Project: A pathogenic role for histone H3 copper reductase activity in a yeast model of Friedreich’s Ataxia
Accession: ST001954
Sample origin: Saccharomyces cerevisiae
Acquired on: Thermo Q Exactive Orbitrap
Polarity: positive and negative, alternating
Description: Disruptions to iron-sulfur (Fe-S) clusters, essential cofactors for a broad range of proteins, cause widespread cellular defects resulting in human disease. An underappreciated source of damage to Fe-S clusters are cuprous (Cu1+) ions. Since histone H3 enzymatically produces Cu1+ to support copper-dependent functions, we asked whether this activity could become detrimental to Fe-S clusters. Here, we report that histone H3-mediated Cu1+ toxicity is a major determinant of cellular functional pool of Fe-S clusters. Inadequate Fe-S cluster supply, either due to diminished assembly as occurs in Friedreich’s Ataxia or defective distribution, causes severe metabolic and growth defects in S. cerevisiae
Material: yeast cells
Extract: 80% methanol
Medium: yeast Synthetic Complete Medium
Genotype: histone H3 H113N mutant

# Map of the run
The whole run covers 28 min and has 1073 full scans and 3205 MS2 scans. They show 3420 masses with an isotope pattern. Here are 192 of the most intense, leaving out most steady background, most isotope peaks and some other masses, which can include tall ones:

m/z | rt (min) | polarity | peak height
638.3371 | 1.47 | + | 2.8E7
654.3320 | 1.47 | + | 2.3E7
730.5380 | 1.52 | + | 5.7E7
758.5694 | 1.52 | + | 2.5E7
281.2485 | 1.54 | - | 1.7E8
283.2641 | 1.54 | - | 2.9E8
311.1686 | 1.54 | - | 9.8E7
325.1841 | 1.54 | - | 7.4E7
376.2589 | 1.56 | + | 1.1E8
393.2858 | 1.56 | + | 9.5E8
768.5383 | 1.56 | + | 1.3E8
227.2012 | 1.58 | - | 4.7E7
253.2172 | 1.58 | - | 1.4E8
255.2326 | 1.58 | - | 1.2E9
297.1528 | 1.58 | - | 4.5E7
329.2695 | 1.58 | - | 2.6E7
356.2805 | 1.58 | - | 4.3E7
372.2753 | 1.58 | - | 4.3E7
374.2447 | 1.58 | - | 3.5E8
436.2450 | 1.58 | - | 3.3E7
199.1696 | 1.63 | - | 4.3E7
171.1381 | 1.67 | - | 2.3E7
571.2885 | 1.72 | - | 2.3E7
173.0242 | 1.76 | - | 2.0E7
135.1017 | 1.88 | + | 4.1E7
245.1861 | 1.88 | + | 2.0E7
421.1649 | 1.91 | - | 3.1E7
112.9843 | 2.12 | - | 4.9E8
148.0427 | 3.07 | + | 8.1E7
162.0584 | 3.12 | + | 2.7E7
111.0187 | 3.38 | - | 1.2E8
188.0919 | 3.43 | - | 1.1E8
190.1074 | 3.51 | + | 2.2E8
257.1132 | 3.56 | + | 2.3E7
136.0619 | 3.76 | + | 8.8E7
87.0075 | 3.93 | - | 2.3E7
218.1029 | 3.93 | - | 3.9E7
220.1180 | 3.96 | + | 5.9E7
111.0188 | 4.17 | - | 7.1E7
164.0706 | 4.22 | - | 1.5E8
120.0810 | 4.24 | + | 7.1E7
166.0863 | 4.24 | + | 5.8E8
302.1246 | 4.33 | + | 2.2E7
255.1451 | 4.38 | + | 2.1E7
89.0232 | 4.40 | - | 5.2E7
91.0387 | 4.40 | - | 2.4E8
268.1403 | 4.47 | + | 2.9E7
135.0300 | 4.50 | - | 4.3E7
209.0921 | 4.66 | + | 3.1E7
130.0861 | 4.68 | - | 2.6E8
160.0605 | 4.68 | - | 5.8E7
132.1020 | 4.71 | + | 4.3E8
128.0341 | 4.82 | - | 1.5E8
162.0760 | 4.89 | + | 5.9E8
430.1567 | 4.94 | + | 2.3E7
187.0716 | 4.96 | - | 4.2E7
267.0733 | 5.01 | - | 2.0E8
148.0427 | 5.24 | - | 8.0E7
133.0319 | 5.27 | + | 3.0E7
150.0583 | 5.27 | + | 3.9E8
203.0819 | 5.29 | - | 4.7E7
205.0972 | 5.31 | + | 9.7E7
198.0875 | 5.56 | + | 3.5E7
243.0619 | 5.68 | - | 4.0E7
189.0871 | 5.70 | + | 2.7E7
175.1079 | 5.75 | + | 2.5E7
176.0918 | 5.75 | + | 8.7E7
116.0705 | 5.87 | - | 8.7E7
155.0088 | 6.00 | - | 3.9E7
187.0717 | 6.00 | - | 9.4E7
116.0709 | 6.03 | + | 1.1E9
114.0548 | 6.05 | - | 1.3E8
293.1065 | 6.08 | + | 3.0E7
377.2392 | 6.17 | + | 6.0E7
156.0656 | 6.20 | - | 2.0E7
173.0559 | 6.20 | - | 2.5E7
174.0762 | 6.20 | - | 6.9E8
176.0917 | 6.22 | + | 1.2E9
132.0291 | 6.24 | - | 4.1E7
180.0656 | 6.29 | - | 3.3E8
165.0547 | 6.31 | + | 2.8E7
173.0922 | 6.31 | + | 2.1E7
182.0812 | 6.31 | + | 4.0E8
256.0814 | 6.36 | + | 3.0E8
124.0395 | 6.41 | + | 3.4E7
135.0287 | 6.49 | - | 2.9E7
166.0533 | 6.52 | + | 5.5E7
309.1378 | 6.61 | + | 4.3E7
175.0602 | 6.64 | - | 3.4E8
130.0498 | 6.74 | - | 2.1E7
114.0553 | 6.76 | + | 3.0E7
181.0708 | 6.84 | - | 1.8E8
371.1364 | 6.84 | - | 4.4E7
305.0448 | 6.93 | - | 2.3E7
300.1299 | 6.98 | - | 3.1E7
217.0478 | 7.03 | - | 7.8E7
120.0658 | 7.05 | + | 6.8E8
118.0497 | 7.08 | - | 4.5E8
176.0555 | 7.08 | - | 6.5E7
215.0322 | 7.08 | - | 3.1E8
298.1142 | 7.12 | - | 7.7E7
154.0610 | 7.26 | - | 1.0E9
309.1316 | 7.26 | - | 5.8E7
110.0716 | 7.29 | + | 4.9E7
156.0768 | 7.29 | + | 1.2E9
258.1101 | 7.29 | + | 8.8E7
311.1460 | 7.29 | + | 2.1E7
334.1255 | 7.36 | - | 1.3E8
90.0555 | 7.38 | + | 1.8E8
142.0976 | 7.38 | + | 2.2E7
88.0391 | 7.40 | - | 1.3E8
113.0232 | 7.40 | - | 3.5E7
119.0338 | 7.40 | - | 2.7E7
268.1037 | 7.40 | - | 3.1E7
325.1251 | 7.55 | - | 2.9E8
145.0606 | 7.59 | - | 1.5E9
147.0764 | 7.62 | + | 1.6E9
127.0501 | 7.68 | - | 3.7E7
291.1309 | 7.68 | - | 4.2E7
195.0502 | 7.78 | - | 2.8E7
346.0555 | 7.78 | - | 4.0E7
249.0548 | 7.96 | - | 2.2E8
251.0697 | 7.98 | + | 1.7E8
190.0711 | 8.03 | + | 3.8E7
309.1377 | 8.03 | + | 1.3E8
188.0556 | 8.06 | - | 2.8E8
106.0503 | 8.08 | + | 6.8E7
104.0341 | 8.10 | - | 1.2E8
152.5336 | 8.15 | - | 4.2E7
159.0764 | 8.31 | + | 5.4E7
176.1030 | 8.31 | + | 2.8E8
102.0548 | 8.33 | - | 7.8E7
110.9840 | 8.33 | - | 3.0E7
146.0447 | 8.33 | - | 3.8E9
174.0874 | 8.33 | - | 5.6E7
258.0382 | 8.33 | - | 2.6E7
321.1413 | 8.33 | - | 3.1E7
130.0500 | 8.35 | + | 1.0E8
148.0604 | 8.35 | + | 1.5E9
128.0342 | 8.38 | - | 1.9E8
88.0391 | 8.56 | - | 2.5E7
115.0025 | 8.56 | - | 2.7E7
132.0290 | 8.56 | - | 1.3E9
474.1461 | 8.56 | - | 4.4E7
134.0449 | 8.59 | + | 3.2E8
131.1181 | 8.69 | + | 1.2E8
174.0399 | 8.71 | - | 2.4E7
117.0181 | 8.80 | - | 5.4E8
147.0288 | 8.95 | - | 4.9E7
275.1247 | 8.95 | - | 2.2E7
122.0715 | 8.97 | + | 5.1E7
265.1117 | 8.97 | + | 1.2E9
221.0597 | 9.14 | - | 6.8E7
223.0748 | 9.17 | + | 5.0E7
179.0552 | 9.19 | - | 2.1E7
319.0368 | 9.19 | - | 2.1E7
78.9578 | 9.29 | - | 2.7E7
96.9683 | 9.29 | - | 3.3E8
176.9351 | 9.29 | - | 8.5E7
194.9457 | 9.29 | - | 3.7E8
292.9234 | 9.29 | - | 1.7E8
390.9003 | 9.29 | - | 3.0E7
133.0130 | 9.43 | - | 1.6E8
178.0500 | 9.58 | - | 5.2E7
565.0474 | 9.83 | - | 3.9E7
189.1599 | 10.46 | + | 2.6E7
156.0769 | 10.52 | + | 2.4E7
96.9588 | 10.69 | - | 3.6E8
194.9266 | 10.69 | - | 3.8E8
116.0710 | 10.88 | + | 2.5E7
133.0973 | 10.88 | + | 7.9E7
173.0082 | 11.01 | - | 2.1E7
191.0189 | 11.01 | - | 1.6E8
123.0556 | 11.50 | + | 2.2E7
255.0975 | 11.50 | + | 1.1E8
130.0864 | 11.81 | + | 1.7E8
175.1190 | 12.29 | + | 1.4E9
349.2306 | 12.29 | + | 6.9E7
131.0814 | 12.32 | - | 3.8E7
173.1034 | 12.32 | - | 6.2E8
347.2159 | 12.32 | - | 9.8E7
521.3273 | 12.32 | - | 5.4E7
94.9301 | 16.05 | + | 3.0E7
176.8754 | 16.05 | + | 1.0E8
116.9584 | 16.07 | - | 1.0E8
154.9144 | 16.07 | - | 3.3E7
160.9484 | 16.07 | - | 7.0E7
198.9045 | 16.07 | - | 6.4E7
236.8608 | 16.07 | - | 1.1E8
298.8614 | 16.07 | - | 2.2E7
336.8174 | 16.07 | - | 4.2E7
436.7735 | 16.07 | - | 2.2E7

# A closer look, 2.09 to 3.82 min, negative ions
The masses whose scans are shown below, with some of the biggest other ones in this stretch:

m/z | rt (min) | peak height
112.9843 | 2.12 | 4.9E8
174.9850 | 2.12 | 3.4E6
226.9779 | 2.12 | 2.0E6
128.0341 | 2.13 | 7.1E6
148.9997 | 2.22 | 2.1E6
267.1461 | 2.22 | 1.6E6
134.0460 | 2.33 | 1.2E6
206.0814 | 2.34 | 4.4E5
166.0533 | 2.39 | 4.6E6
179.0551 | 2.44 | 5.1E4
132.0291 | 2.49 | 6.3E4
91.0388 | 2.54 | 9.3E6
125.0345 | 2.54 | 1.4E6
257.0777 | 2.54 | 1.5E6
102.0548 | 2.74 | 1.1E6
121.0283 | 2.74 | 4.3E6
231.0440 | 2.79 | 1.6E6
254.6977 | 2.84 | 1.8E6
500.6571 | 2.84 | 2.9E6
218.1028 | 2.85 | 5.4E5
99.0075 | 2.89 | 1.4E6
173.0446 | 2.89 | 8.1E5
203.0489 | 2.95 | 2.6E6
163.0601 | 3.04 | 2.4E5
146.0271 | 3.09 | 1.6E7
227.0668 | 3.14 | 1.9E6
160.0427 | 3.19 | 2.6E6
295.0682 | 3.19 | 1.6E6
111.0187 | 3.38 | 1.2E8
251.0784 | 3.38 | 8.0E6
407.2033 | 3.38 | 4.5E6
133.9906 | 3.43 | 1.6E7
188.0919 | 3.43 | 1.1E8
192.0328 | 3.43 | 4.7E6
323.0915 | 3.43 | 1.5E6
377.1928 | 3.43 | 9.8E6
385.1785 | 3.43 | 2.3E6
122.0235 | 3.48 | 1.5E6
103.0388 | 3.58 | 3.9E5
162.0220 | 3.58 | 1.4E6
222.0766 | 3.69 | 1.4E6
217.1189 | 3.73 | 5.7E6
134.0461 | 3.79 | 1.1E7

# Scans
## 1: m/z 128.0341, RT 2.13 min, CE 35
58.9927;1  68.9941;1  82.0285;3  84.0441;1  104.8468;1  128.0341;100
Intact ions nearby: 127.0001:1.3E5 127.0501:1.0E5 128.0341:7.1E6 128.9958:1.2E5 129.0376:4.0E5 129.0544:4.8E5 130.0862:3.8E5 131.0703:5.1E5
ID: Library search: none. No formula scored well. Losses from the precursor: CO2 to 84.0441, CH2O2 to 82.0285.

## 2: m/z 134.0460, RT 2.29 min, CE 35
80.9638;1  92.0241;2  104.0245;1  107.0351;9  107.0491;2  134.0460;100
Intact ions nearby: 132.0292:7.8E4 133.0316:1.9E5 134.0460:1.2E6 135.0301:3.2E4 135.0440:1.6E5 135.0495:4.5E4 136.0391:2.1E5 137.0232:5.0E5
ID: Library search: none. Ranked ion formulas (unconfirmed): C4H8NO4-, score 0.33. Losses from the precursor: HCN to 107.0351. Low-mass fragments fit 107.0351 C3H7O4-.

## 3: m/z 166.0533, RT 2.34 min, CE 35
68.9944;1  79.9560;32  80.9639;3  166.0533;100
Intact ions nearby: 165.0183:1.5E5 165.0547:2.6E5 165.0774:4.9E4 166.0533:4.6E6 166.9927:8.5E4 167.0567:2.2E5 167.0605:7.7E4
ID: Likely inorganic or metal-containing ion. This scan alone may not settle the call. (p = 0.78)

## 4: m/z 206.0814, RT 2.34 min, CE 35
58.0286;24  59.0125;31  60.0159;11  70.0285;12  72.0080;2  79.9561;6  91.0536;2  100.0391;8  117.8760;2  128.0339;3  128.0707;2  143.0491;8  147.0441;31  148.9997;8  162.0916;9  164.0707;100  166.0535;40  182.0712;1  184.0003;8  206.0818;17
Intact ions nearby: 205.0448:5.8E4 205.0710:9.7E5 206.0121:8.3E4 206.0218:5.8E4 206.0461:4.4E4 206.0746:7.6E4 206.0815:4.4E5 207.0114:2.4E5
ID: Ion formula probably C11H12NO3-. The call may need more than this one scan.

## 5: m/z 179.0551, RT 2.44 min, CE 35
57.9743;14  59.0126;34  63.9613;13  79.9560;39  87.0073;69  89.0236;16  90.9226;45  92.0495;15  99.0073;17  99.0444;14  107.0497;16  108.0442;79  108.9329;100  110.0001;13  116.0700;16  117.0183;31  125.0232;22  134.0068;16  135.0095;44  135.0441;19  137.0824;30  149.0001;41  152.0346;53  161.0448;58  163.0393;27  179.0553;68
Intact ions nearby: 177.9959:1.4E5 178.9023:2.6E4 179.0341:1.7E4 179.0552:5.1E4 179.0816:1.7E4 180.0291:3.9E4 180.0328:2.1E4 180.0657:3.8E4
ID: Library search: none. No formula scored well. Losses from the precursor: H2O to 161.0448. The spectrum may be mixed.

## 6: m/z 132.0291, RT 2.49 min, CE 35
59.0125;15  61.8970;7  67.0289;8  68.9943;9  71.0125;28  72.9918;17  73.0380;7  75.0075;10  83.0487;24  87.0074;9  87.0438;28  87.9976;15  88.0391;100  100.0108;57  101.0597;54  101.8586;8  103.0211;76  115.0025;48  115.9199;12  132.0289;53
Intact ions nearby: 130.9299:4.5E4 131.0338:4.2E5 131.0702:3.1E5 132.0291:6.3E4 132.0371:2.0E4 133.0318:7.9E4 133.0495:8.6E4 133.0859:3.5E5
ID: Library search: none. No formula scored well. Losses from the precursor: NH3 to 115.0025, CO2 to 88.0391.

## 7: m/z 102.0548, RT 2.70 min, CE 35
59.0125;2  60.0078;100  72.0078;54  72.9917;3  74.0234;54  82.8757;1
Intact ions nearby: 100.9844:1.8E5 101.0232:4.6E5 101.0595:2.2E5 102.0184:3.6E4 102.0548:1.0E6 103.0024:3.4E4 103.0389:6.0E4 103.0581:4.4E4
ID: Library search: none. No formula scored well. Losses from the precursor: C2H4 to 74.0234, C3H6 to 60.0078.

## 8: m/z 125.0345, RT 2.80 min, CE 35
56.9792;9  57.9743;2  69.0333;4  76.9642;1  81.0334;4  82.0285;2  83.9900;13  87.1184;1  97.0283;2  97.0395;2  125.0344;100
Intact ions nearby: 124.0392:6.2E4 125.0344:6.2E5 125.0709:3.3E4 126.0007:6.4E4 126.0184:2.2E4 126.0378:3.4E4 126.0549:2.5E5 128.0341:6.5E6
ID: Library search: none. No formula scored well. Losses from the precursor: CO to 97.0395, HNCO to 82.0285.

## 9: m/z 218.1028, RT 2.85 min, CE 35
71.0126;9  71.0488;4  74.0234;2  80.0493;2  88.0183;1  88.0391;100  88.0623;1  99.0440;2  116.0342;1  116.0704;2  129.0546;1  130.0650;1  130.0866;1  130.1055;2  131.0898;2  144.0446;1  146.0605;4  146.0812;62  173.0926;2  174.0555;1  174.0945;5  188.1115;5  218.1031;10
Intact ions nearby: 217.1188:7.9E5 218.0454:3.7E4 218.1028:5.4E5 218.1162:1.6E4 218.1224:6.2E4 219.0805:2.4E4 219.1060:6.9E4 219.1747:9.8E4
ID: Ion formula C9H16NO5-; adduct and structure open.

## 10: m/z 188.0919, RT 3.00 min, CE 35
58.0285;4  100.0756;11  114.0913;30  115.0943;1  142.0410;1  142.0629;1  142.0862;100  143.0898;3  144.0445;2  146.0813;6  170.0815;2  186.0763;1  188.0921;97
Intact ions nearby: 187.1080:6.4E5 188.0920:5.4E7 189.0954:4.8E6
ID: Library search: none. No formula scored well. Losses from the precursor: CH2O2 to 142.0862, C2H2O3 to 114.0913.

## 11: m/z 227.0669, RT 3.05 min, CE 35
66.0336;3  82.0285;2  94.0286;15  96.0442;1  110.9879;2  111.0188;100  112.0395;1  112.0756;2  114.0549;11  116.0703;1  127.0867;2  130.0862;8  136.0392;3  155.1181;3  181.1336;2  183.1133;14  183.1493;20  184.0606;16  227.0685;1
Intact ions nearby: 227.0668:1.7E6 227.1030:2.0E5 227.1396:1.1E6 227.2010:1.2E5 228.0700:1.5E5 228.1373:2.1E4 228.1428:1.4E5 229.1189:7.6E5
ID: Ion formula C9H11N2O5-; adduct and structure open.

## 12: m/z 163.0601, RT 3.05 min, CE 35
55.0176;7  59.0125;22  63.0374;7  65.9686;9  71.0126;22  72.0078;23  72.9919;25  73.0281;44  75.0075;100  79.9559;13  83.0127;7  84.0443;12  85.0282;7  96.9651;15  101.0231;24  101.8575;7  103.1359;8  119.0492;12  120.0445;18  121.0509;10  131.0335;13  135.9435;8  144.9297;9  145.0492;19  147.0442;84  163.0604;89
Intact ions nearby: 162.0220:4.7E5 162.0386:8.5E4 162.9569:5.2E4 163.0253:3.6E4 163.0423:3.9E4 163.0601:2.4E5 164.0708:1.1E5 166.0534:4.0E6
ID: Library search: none. No formula scored well. Losses from the precursor: H2O to 145.0492, CH4O to 131.0335.

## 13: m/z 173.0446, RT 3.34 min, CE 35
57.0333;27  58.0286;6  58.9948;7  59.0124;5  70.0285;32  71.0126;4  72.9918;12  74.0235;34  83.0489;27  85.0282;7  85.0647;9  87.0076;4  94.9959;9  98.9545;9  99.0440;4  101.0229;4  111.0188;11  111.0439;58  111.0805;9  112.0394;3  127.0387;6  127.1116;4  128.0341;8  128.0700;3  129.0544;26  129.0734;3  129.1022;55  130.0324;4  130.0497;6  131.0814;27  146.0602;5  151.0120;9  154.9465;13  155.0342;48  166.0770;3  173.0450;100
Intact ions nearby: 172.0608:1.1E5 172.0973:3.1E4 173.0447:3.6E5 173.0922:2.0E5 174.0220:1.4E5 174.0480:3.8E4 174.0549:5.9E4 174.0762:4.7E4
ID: Ion formula probably C7H9O5-. The call may need more than this one scan.

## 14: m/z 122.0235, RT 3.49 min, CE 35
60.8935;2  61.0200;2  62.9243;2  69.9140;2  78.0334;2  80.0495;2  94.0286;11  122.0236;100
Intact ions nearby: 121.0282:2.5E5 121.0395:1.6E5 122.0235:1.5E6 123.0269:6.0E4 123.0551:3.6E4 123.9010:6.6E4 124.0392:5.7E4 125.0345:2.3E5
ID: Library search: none. No formula scored well. Losses from the precursor: CO to 94.0286, CO2 to 78.0334.

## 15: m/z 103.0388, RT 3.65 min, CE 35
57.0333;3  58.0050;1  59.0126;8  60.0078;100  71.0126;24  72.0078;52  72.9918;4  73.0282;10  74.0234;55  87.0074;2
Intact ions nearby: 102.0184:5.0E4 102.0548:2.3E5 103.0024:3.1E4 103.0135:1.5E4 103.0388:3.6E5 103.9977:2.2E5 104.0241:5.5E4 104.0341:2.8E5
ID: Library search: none. No formula scored well. Losses from the precursor: CH2O to 73.0282, CH4O to 71.0126.

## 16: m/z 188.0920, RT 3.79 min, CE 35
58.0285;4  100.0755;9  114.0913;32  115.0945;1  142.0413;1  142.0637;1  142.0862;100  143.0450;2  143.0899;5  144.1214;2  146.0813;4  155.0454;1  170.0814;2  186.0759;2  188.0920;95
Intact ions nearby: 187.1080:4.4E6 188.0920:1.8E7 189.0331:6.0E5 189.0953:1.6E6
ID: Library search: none. No formula scored well. Losses from the precursor: CH2O2 to 142.0862, C2H2O3 to 114.0913.

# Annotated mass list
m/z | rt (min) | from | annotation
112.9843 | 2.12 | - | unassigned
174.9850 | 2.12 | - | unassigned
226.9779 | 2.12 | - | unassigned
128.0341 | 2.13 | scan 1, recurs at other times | unassigned (perhaps background, or a peak's tail)
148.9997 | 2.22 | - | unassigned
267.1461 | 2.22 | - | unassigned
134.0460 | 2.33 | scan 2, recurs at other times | unassigned (perhaps background, or a peak's tail)
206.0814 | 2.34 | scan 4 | tentatively C11H12NO3-
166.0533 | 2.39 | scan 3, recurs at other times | probably an inorganic or metal-containing ion (perhaps background, or a peak's tail)
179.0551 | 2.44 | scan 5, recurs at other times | unassigned (perhaps background, or a peak's tail)
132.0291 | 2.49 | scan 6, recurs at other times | unassigned (perhaps background, or a peak's tail)
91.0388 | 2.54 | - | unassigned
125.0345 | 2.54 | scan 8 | unassigned
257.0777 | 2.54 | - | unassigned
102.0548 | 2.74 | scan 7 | unassigned
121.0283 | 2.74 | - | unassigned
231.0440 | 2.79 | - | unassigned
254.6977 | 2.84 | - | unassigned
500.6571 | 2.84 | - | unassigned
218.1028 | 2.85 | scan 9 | probably C9H16NO5-
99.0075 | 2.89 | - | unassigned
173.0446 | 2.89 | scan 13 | tentatively C7H9O5-
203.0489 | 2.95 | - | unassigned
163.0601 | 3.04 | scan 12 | unassigned
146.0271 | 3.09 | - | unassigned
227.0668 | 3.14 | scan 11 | probably C9H11N2O5-
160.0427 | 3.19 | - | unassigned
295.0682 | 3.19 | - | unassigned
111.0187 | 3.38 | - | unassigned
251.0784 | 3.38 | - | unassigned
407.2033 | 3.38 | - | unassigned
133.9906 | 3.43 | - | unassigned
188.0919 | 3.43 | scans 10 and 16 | unassigned
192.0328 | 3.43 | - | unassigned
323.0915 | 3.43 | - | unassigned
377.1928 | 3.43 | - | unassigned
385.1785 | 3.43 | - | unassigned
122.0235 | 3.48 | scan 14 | unassigned
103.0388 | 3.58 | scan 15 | unassigned
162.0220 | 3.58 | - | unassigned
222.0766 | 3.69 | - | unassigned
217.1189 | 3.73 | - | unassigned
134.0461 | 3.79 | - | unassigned